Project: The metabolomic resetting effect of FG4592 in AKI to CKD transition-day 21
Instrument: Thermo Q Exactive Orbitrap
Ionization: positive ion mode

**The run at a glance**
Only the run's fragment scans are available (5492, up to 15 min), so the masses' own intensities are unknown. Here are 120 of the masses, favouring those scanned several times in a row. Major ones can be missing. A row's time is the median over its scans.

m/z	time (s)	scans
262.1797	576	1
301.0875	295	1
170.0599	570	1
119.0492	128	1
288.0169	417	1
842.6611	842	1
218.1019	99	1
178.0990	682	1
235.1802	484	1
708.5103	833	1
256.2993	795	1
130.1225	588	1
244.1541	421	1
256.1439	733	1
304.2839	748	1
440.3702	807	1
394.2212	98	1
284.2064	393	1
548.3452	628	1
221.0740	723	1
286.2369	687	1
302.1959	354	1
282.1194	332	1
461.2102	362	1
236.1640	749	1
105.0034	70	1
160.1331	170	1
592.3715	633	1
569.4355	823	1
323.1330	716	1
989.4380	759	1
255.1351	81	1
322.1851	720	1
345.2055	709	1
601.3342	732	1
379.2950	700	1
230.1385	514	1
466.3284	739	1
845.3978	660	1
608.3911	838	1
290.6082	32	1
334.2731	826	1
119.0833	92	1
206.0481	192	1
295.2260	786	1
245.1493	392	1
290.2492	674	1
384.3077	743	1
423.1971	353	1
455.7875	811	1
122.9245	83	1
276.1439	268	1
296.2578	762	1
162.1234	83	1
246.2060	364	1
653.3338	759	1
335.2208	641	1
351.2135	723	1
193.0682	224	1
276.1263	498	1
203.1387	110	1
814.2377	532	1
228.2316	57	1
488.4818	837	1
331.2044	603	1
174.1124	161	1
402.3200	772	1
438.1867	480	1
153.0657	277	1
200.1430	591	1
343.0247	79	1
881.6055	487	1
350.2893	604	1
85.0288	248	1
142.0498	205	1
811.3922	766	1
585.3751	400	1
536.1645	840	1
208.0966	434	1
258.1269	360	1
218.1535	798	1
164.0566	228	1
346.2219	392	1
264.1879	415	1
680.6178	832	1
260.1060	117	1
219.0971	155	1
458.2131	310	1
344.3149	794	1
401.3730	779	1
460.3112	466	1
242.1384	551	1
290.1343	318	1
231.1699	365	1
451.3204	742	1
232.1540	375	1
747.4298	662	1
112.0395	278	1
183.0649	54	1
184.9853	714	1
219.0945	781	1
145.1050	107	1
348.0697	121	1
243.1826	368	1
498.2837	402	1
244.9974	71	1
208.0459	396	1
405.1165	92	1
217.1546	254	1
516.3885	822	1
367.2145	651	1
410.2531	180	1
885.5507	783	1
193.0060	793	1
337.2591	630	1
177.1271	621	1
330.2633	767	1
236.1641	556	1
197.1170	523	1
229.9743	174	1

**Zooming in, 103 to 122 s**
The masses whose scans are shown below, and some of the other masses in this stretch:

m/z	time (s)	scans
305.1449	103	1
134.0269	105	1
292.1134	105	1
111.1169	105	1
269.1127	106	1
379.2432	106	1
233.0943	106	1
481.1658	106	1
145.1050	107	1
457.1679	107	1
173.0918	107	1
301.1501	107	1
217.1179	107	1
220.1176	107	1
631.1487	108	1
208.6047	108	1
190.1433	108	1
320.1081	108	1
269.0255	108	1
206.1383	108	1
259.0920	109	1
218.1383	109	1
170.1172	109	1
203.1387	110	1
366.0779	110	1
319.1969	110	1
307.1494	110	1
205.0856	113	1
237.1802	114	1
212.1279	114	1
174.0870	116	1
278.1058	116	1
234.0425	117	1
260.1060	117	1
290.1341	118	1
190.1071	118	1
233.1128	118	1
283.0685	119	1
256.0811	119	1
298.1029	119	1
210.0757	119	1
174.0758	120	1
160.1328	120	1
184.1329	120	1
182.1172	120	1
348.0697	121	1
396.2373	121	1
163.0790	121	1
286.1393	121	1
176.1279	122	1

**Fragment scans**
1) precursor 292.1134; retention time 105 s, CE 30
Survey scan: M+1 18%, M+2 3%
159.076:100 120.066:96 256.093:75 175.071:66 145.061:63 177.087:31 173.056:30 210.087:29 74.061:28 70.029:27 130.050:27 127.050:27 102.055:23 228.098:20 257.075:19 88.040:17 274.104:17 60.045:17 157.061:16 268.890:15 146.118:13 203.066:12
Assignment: Likely formula C10H17N3O7 ([M+H]+, ion C10H18N3O7+).
Fragment ions:
60.045 C2H6NO+
70.029 C3H4NO+
74.061 C3H8NO+
88.040 C3H6NO2+
102.055 C4H8NO2+ (loss of C6H10N2O5)
120.066 C4H10NO3+ (loss of C6H8N2O4)
127.050 C5H7N2O2+ (loss of C5H11NO5)
130.050 C5H8NO3+ (loss of C5H10N2O4)
145.061 C5H9N2O3+ (loss of C5H9NO4)
146.118 C7H16NO2+ (loss of C3H2N2O5)
157.061 C6H9N2O3+ (loss of C4H9NO4)
159.076 C6H11N2O3+ (loss of C4H7NO4)
173.056 C6H9N2O4+ (loss of C4H9NO3)
175.071 C6H11N2O4+ (loss of C4H7NO3)
177.087 C6H13N2O4+ (loss of C4H5NO3)
203.066 C7H11N2O5+ (loss of C3H7NO2)
210.087 C9H12N3O3+
228.098 C9H14N3O4+ (loss of CH2O2 + H2O)
256.093 C10H14N3O5+ (loss of 2 H2O)
274.104 C10H16N3O6+ (loss of H2O)
Candidates for C10H17N3O7 [M+H]+, with the chance of each:
Asp-Gly-Thr, CC(O)C(NC(=O)CNC(=O)C(N)CC(=O)O)C(=O)O (11%)
not listed (89%)

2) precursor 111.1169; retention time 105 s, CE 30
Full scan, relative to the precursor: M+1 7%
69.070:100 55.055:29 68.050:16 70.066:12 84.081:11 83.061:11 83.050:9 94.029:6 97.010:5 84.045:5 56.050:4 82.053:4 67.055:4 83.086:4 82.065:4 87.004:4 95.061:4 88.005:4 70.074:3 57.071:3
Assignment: Losses from the precursor: C3H6 to 69.070, C4H8 to 55.055. Fragments with one fitting formula: 69.070 C5H9+.

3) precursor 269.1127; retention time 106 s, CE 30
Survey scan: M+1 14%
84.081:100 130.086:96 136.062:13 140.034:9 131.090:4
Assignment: The ion is C12H17N2O5+. Class: Carboxylic acids and derivatives.
Fragment ions:
84.081 C5H10N+ (loss of C7H7NO5)
130.086 C6H12NO2+ (loss of C6H5NO3)
140.034 C6H6NO3+ (loss of C6H11NO2)

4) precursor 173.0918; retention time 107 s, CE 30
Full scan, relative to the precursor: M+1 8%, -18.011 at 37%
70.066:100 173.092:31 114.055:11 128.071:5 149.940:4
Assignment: The ion is C7H13N2O3+. Class: Carboxylic acids and derivatives. May be an in-source fragment.
Fragment ions:
70.066 C4H8N+ (loss of C3H5NO3)
114.055 C5H8NO2+ (loss of C2H5NO)
128.071 C6H10NO2+ (loss of CH3NO)
173.092 precursor

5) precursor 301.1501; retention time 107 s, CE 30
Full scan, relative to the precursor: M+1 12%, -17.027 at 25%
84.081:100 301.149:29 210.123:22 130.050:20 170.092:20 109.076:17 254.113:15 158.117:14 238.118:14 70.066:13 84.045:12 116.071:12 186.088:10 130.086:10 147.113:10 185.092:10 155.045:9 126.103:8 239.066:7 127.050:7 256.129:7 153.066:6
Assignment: Likely formula C12H20N4O5 ([M+H]+, ion C12H21N4O5+).
Fragment ions:
70.066 C4H8N+
84.045 C4H6NO+
84.081 C5H10N+
109.076 C6H9N2+ (loss of C6H12N2O5)
116.071 C5H10NO2+ (loss of C7H11N3O3)
126.103 C6H12N3+ (loss of C6H9NO5)
127.050 C5H7N2O2+ (loss of C7H14N2O3)
130.050 C5H8NO3+ (loss of C7H13N3O2)
130.086 C6H12NO2+ (loss of C6H9N3O3)
147.113 C6H15N2O2+ (loss of C6H6N2O3)
153.066 C7H9N2O2+ (loss of C5H12N2O3)
155.045 C6H7N2O3+ (loss of C6H14N2O2)
158.117 C8H16NO2+ (loss of C4H5N3O3)
170.092 C7H12N3O2+ (loss of C5H9NO3)
185.092 C8H13N2O3+ (loss of C4H8N2O2)
186.088 C7H12N3O3+ (loss of C5H9NO2)
210.123 C10H16N3O2+ (loss of C2H5NO3)
238.118 C11H16N3O3+ (loss of CH5NO2)
254.113 C11H16N3O4+ (loss of CH5NO)
256.129 C11H18N3O4+ (loss of CH3NO)
301.149 precursor

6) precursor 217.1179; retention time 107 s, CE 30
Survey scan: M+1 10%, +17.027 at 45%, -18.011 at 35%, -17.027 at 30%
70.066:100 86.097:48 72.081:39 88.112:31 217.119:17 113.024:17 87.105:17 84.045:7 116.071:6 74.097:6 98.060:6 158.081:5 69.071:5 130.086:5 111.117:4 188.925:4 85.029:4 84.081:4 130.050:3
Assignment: Likely prolylthreonine, CC(O)C(NC(=O)C1CCCN1)C(=O)O or a close isomer (C9H16N2O4, [M+H]+). Class: Carboxylic acids and derivatives.
Fragment ions:
69.071 C5H9+ (loss of C4H8N2O4)
70.066 C4H8N+ (loss of C5H9NO4)
72.081 C4H10N+ (loss of C5H7NO4)
74.097 C4H12N+ (loss of C5H5NO4)
84.045 C4H6NO+ (loss of C5H11NO3)
86.097 C5H12N+ (loss of C4H5NO4)
88.112 C5H14N+ (loss of C4H3NO4)
98.060 C5H8NO+ (loss of C4H9NO3)
111.117 C8H15+ (loss of CH2N2O4)
113.024 C5H5O3+ (loss of C4H12N2O)
116.071 C5H10NO2+ (loss of C4H7NO2)
130.086 C6H12NO2+ (loss of C3H5NO2)
158.081 C7H12NO3+ (loss of C2H5NO)
217.119 precursor

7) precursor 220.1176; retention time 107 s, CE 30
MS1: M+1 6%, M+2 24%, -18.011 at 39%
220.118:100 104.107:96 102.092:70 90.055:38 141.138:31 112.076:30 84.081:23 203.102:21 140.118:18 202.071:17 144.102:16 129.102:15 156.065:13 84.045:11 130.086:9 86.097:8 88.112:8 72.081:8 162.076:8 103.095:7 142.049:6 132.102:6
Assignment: The ion is C9H18NO5+.
Fragment ions:
72.081 C4H10N+ (loss of C5H8O5)
84.045 C4H6NO+ (loss of C5H12O4)
84.081 C5H10N+ (loss of C4H8O5)
86.097 C5H12N+ (loss of C4H6O5)
88.112 C5H14N+ (loss of C4H4O5)
90.055 C3H8NO2+ (loss of C6H10O3)
102.092 C5H12NO+ (loss of C4H6O4)
104.107 C5H14NO+ (loss of C4H4O4)
112.076 C6H10NO+ (loss of C3H8O4)
130.086 C6H12NO2+ (loss of C3H6O3)
132.102 C6H14NO2+ (loss of C3H4O3)
142.049 C6H8NO3+
144.102 C7H14NO2+ (loss of C2H4O3)
156.065 C7H10NO3+
162.076 C6H12NO4+ (loss of C3H6O)
220.118 precursor

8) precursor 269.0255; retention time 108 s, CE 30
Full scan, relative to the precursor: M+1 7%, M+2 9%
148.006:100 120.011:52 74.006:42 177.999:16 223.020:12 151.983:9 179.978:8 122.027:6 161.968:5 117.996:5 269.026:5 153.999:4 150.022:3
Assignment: Likely formula C7H12N2O5S2 ([M+H]+, ion C7H13N2O5S2+). Class: Carboxylic acids and derivatives.
Fragment ions:
74.006 C2H4NS+ (loss of C5H9NO5S)
117.996 C3H4NO2S+ (loss of C4H9NO3S)
120.011 C3H6NO2S+ (loss of C4H7NO3S)
122.027 C3H8NO2S+ (loss of C4H5NO3S)
148.006 C4H6NO3S+ (loss of C3H7NO2S)
151.983 C3H6NO2S2+ (loss of C4H7NO3)
153.999 C3H8NO2S2+ (loss of C4H5NO3)
161.968 C4H4NO2S2+ (loss of C3H9NO3)
177.999 C5H8NO2S2+ (loss of C2H5NO3)
179.978 C4H6NO3S2+ (loss of C3H7NO2)
223.020 C6H11N2O3S2+ (loss of CH2O2)
269.026 precursor
Candidates for C7H12N2O5S2 [M+H]+, with the chance of each:
NC(CSSCC(NC=O)C(=O)O)C(=O)O (in silico) (16%)
not listed (84%)

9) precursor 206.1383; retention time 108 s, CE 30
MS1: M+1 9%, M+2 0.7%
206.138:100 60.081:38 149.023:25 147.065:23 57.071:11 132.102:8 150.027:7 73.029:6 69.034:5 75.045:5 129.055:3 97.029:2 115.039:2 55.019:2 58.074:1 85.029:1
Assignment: The ion is C9H20NO4+.
Fragment ions:
55.019 C3H3O+
57.071 C4H9+ (loss of C5H11NO4)
60.081 C3H10N+ (loss of C6H10O4)
69.034 C4H5O+
73.029 C3H5O2+ (loss of C6H15NO2)
75.045 C3H7O2+ (loss of C6H13NO2)
97.029 C5H5O2+
129.055 C6H9O3+
132.102 C6H14NO2+ (loss of C3H6O2)
147.065 C6H11O4+ (loss of C3H9N)
206.138 precursor
Candidates for C9H20NO4 [M]+, with the chance of each:
C[N+](C)(C)CCC(=O)OCC(O)CO (in silico) (10%)
COC(=O)CC(O)C(O)C[N+](C)(C)C (in silico) (7%)
not listed (83%)

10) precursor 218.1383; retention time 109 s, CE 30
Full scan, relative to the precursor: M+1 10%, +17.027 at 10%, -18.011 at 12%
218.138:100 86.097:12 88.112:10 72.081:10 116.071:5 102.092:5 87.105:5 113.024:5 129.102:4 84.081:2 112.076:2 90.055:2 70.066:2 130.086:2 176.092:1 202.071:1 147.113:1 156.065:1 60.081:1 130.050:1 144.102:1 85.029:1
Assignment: The ion is C10H20NO4+.
Fragment ions:
60.081 C3H10N+ (loss of C7H10O4)
70.066 C4H8N+ (loss of C6H12O4)
72.081 C4H10N+ (loss of C6H10O4)
84.081 C5H10N+ (loss of C5H10O4)
85.029 C4H5O2+ (loss of C6H15NO2)
86.097 C5H12N+ (loss of C5H8O4)
88.112 C5H14N+ (loss of C5H6O4)
90.055 C3H8NO2+ (loss of C7H12O2)
102.092 C5H12NO+ (loss of C5H8O3)
112.076 C6H10NO+ (loss of C4H10O3)
113.024 C5H5O3+
116.071 C5H10NO2+ (loss of C5H10O2)
130.050 C5H8NO3+ (loss of C5H12O)
130.086 C6H12NO2+ (loss of C4H8O2)
144.102 C7H14NO2+ (loss of C3H6O2)
156.065 C7H10NO3+
176.092 C7H14NO4+ (loss of C3H6)
218.138 precursor

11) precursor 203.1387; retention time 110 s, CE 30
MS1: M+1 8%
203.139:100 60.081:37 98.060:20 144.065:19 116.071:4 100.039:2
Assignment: The ion is C9H19N2O3+.
Fragment ions:
60.081 C3H10N+ (loss of C6H9NO3)
98.060 C5H8NO+ (loss of C4H11NO2)
100.039 C4H6NO2+ (loss of C5H13NO)
116.071 C5H10NO2+ (loss of C4H9NO)
144.065 C6H10NO3+ (loss of C3H9N)
203.139 precursor

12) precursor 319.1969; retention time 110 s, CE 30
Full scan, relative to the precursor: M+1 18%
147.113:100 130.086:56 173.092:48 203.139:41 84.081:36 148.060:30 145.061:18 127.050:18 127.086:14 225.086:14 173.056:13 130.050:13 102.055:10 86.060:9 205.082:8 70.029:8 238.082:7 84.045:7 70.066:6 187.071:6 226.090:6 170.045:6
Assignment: Likely formula C13H26N4O5 ([M+H]+, ion C13H27N4O5+).
Fragment ions:
70.029 C3H4NO+
70.066 C4H8N+
84.045 C4H6NO+
84.081 C5H10N+
86.060 C4H8NO+
102.055 C4H8NO2+
127.050 C5H7N2O2+ (loss of C8H20N2O3)
127.086 C6H11N2O+ (loss of C7H16N2O4)
130.050 C5H8NO3+ (loss of C8H19N3O2)
130.086 C6H12NO2+ (loss of C7H15N3O3)
145.061 C5H9N2O3+ (loss of C8H18N2O2)
147.113 C6H15N2O2+ (loss of C7H12N2O3)
148.060 C5H10NO4+ (loss of C8H17N3O)
170.045 C7H8NO4+
173.056 C6H9N2O4+ (loss of C7H18N2O)
173.092 C7H13N2O3+ (loss of C6H14N2O2)
187.071 C7H11N2O4+ (loss of C6H16N2O)
203.139 C9H19N2O3+ (loss of C4H8N2O2)
205.082 C7H13N2O5+ (loss of C6H14N2)

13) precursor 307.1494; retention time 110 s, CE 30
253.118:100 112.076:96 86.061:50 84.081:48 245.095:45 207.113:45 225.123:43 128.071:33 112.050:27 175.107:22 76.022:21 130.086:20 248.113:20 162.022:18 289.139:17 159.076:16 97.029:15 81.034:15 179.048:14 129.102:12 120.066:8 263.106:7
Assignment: Likely formula C12H22N2O7 ([M+H]+, ion C12H23N2O7+).
Fragment ions:
81.034 C5H5O+
84.081 C5H10N+
86.061 C4H8NO+
97.029 C5H5O2+
112.076 C6H10NO+ (loss of C6H13NO6)
120.066 C4H10NO3+ (loss of C8H13NO4)
128.071 C6H10NO2+ (loss of C6H13NO5)
129.102 C6H13N2O+ (loss of C6H10O6)
130.086 C6H12NO2+ (loss of C6H11NO5)
159.076 C6H11N2O3+ (loss of C6H12O4)
175.107 C7H15N2O3+ (loss of C5H8O4)
207.113 C11H15N2O2+
225.123 C11H17N2O3+
248.113 C10H18NO6+ (loss of C2H5NO)
253.118 C12H17N2O4+ (loss of 3 H2O)
289.139 C12H21N2O6+ (loss of H2O)

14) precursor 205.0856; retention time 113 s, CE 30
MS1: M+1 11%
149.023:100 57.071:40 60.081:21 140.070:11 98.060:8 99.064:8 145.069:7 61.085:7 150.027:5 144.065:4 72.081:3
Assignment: The ion is C12H13O3+.
Fragment ions:
57.071 C4H9+ (loss of C8H4O3)
149.023 C8H5O3+ (loss of C4H8)

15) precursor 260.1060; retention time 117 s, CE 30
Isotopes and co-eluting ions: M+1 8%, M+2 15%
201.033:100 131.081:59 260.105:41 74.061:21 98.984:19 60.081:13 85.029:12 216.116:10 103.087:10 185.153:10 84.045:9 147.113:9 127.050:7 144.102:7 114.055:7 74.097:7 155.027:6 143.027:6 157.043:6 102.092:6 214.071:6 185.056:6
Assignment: The ion is C10H18N3O3S+.
Fragment ions:
60.081 C3H10N+
74.061 C3H8NO+ (loss of C7H10N2O2S)
74.097 C4H12N+ (loss of C6H6N2O3S)
84.045 C4H6NO+ (loss of C6H12N2O2S)
85.029 C4H5O2+ (loss of C6H13N3OS)
102.092 C5H12NO+ (loss of C5H6N2O2S)
103.087 C4H11N2O+ (loss of C6H7NO2S)
114.055 C5H8NO2+ (loss of C5H10N2OS)
127.050 C5H7N2O2+ (loss of C5H11NOS)
131.081 C5H11N2O2+ (loss of C5H7NOS)
143.027 C5H7N2OS+ (loss of C5H11NO2)
144.102 C7H14NO2+ (loss of C3H4N2OS)
147.113 C6H15N2O2+ (loss of C4H3NOS)
157.043 C6H9N2OS+ (loss of C4H9NO2)
201.033 C7H9N2O3S+ (loss of C3H9N)
216.116 C9H18N3OS+ (loss of CO2)
260.105 precursor

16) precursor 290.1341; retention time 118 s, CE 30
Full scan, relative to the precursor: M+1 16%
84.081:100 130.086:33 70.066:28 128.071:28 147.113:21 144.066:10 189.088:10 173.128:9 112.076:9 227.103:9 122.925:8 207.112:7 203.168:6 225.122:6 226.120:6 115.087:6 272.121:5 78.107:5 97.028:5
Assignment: Best ion formula, uncertain: C11H20N3O6+.
Fragment ions:
70.066 C4H8N+
84.081 C5H10N+
97.028 C5H5O2+ (loss of C6H15N3O4)
112.076 C6H10NO+ (loss of C5H10N2O5)
115.087 C5H11N2O+ (loss of C6H9NO5)
128.071 C6H10NO2+ (loss of C5H10N2O4)
130.086 C6H12NO2+ (loss of C5H8N2O4)
144.066 C6H10NO3+ (loss of C5H10N2O3)
147.113 C6H15N2O2+ (loss of C5H5NO4)
173.128 C8H17N2O2+ (loss of C3H3NO4)
189.088 C7H13N2O4+ (loss of C4H7NO2)
227.103 C10H15N2O4+ (loss of CH5NO2)

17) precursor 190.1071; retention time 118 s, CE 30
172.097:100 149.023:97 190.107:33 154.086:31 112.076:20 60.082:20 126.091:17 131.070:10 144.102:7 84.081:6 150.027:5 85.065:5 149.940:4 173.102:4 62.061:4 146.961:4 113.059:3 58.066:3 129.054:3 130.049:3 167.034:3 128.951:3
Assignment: The ion is C8H16NO4+.
Fragment ions:
60.082 C3H10N+ (loss of C5H6O4)
84.081 C5H10N+ (loss of C3H6O4)
85.065 C5H9O+ (loss of C3H7NO3)
112.076 C6H10NO+ (loss of C2H6O3)
126.091 C7H12NO+ (loss of CH2O2 + H2O)
131.070 C6H11O3+ (loss of C2H5NO)
144.102 C7H14NO2+ (loss of CH2O2)
154.086 C8H12NO2+ (loss of 2 H2O)
172.097 C8H14NO3+ (loss of H2O)
190.107 precursor

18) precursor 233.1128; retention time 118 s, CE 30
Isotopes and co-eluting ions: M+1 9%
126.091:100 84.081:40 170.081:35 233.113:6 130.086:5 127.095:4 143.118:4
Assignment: Likely formula C9H16N2O5 ([M+H]+, ion C9H17N2O5+). Class: Carboxylic acids and derivatives.
Fragment ions:
84.081 C5H10N+ (loss of C4H7NO5)
126.091 C7H12NO+ (loss of C2H5NO4)
130.086 C6H12NO2+ (loss of C3H5NO3)
170.081 C8H12NO3+ (loss of CH5NO2)
233.113 precursor
Candidates for C9H16N2O5 [M+H]+, with the chance of each:
2-amino-6-[(2-carboxyacetyl)amino]hexanoic acid, NC(CCCCNC(=O)CC(=O)O)C(=O)O (24%)
not listed (76%)

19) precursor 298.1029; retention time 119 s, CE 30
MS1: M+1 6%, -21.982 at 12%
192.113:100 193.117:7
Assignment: Formula C12H15N3O6 ([M+H]+), rings plus double bonds: 7. No structure assigned.
Fragment ions:
192.113 C10H14N3O+ (loss of C2H2O5)

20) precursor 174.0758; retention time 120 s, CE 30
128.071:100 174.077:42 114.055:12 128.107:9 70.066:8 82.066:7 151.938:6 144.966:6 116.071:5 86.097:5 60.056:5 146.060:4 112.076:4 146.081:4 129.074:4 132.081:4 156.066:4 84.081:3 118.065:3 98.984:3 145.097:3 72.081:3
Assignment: Likely formula C7H11NO4 ([M+H]+, ion C7H12NO4+). Class: Carboxylic acids and derivatives.
Fragment ions:
70.066 C4H8N+ (loss of C3H4O4)
82.066 C5H8N+ (loss of C2H4O4)
86.097 C5H12N+ (loss of C2O4)
112.076 C6H10NO+ (loss of CH2O3)
114.055 C5H8NO2+ (loss of C2H4O2)
116.071 C5H10NO2+ (loss of C2H2O2)
128.071 C6H10NO2+ (loss of CH2O2)
146.081 C6H12NO3+ (loss of CO)
174.077 precursor
Candidates for C7H11NO4 [M+H]+, with the chance of each:
2,6-Piperidinedicarboxylic acid, O=C(O)C1CCCC(C(=O)O)N1 (13%)
not listed (87%)

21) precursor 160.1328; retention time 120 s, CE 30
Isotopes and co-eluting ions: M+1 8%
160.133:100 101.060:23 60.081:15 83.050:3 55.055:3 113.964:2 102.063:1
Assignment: The ion is C8H18NO2+.
Fragment ions:
55.055 C4H7+ (loss of C4H11NO2)
60.081 C3H10N+ (loss of C5H8O2)
83.050 C5H7O+
101.060 C5H9O2+ (loss of C3H9N)
160.133 precursor

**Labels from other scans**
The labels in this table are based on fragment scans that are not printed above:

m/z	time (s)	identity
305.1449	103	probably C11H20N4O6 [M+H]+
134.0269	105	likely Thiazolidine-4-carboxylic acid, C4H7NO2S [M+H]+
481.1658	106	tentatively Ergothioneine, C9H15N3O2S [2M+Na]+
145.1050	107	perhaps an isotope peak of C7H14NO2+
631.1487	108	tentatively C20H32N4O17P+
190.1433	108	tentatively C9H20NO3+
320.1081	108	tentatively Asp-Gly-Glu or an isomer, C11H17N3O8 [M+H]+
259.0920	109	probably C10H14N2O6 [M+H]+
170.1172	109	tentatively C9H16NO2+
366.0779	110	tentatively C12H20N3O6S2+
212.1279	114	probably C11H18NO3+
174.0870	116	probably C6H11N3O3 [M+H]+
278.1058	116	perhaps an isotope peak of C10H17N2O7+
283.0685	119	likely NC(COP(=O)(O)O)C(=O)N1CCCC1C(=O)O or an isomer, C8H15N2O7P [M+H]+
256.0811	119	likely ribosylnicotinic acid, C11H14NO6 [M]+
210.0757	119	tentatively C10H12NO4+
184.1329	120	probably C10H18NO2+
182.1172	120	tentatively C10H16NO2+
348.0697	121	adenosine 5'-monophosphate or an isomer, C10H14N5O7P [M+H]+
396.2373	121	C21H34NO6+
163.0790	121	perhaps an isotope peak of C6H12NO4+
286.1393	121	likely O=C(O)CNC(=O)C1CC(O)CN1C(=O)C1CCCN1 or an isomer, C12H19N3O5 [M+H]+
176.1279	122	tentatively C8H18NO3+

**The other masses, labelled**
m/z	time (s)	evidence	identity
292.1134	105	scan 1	probably C10H17N3O7 [M+H]+
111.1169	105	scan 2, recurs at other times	not assigned (perhaps background, or a peak's tail)
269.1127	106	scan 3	C12H17N2O5+
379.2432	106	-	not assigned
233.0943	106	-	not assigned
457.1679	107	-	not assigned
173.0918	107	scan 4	C7H13N2O3+
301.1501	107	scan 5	probably C12H20N4O5 [M+H]+
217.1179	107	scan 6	likely prolylthreonine or an isomer, C9H16N2O4 [M+H]+
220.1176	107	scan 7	C9H18NO5+
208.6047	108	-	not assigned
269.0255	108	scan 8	probably C7H12N2O5S2 [M+H]+
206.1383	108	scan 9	C9H20NO4+
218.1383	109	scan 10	C10H20NO4+
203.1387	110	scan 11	C9H19N2O3+
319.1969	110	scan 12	probably C13H26N4O5 [M+H]+
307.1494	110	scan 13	probably C12H22N2O7 [M+H]+
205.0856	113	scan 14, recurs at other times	C12H13O3+ (perhaps background, or a peak's tail)
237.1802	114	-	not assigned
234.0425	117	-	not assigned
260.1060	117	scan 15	C10H18N3O3S+
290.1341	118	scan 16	tentatively C11H20N3O6+
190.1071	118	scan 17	C8H16NO4+
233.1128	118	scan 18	probably C9H16N2O5 [M+H]+
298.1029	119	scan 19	probably C12H15N3O6 [M+H]+
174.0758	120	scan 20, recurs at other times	probably C7H11NO4 [M+H]+ (perhaps background, or a peak's tail)
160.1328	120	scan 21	C8H18NO2+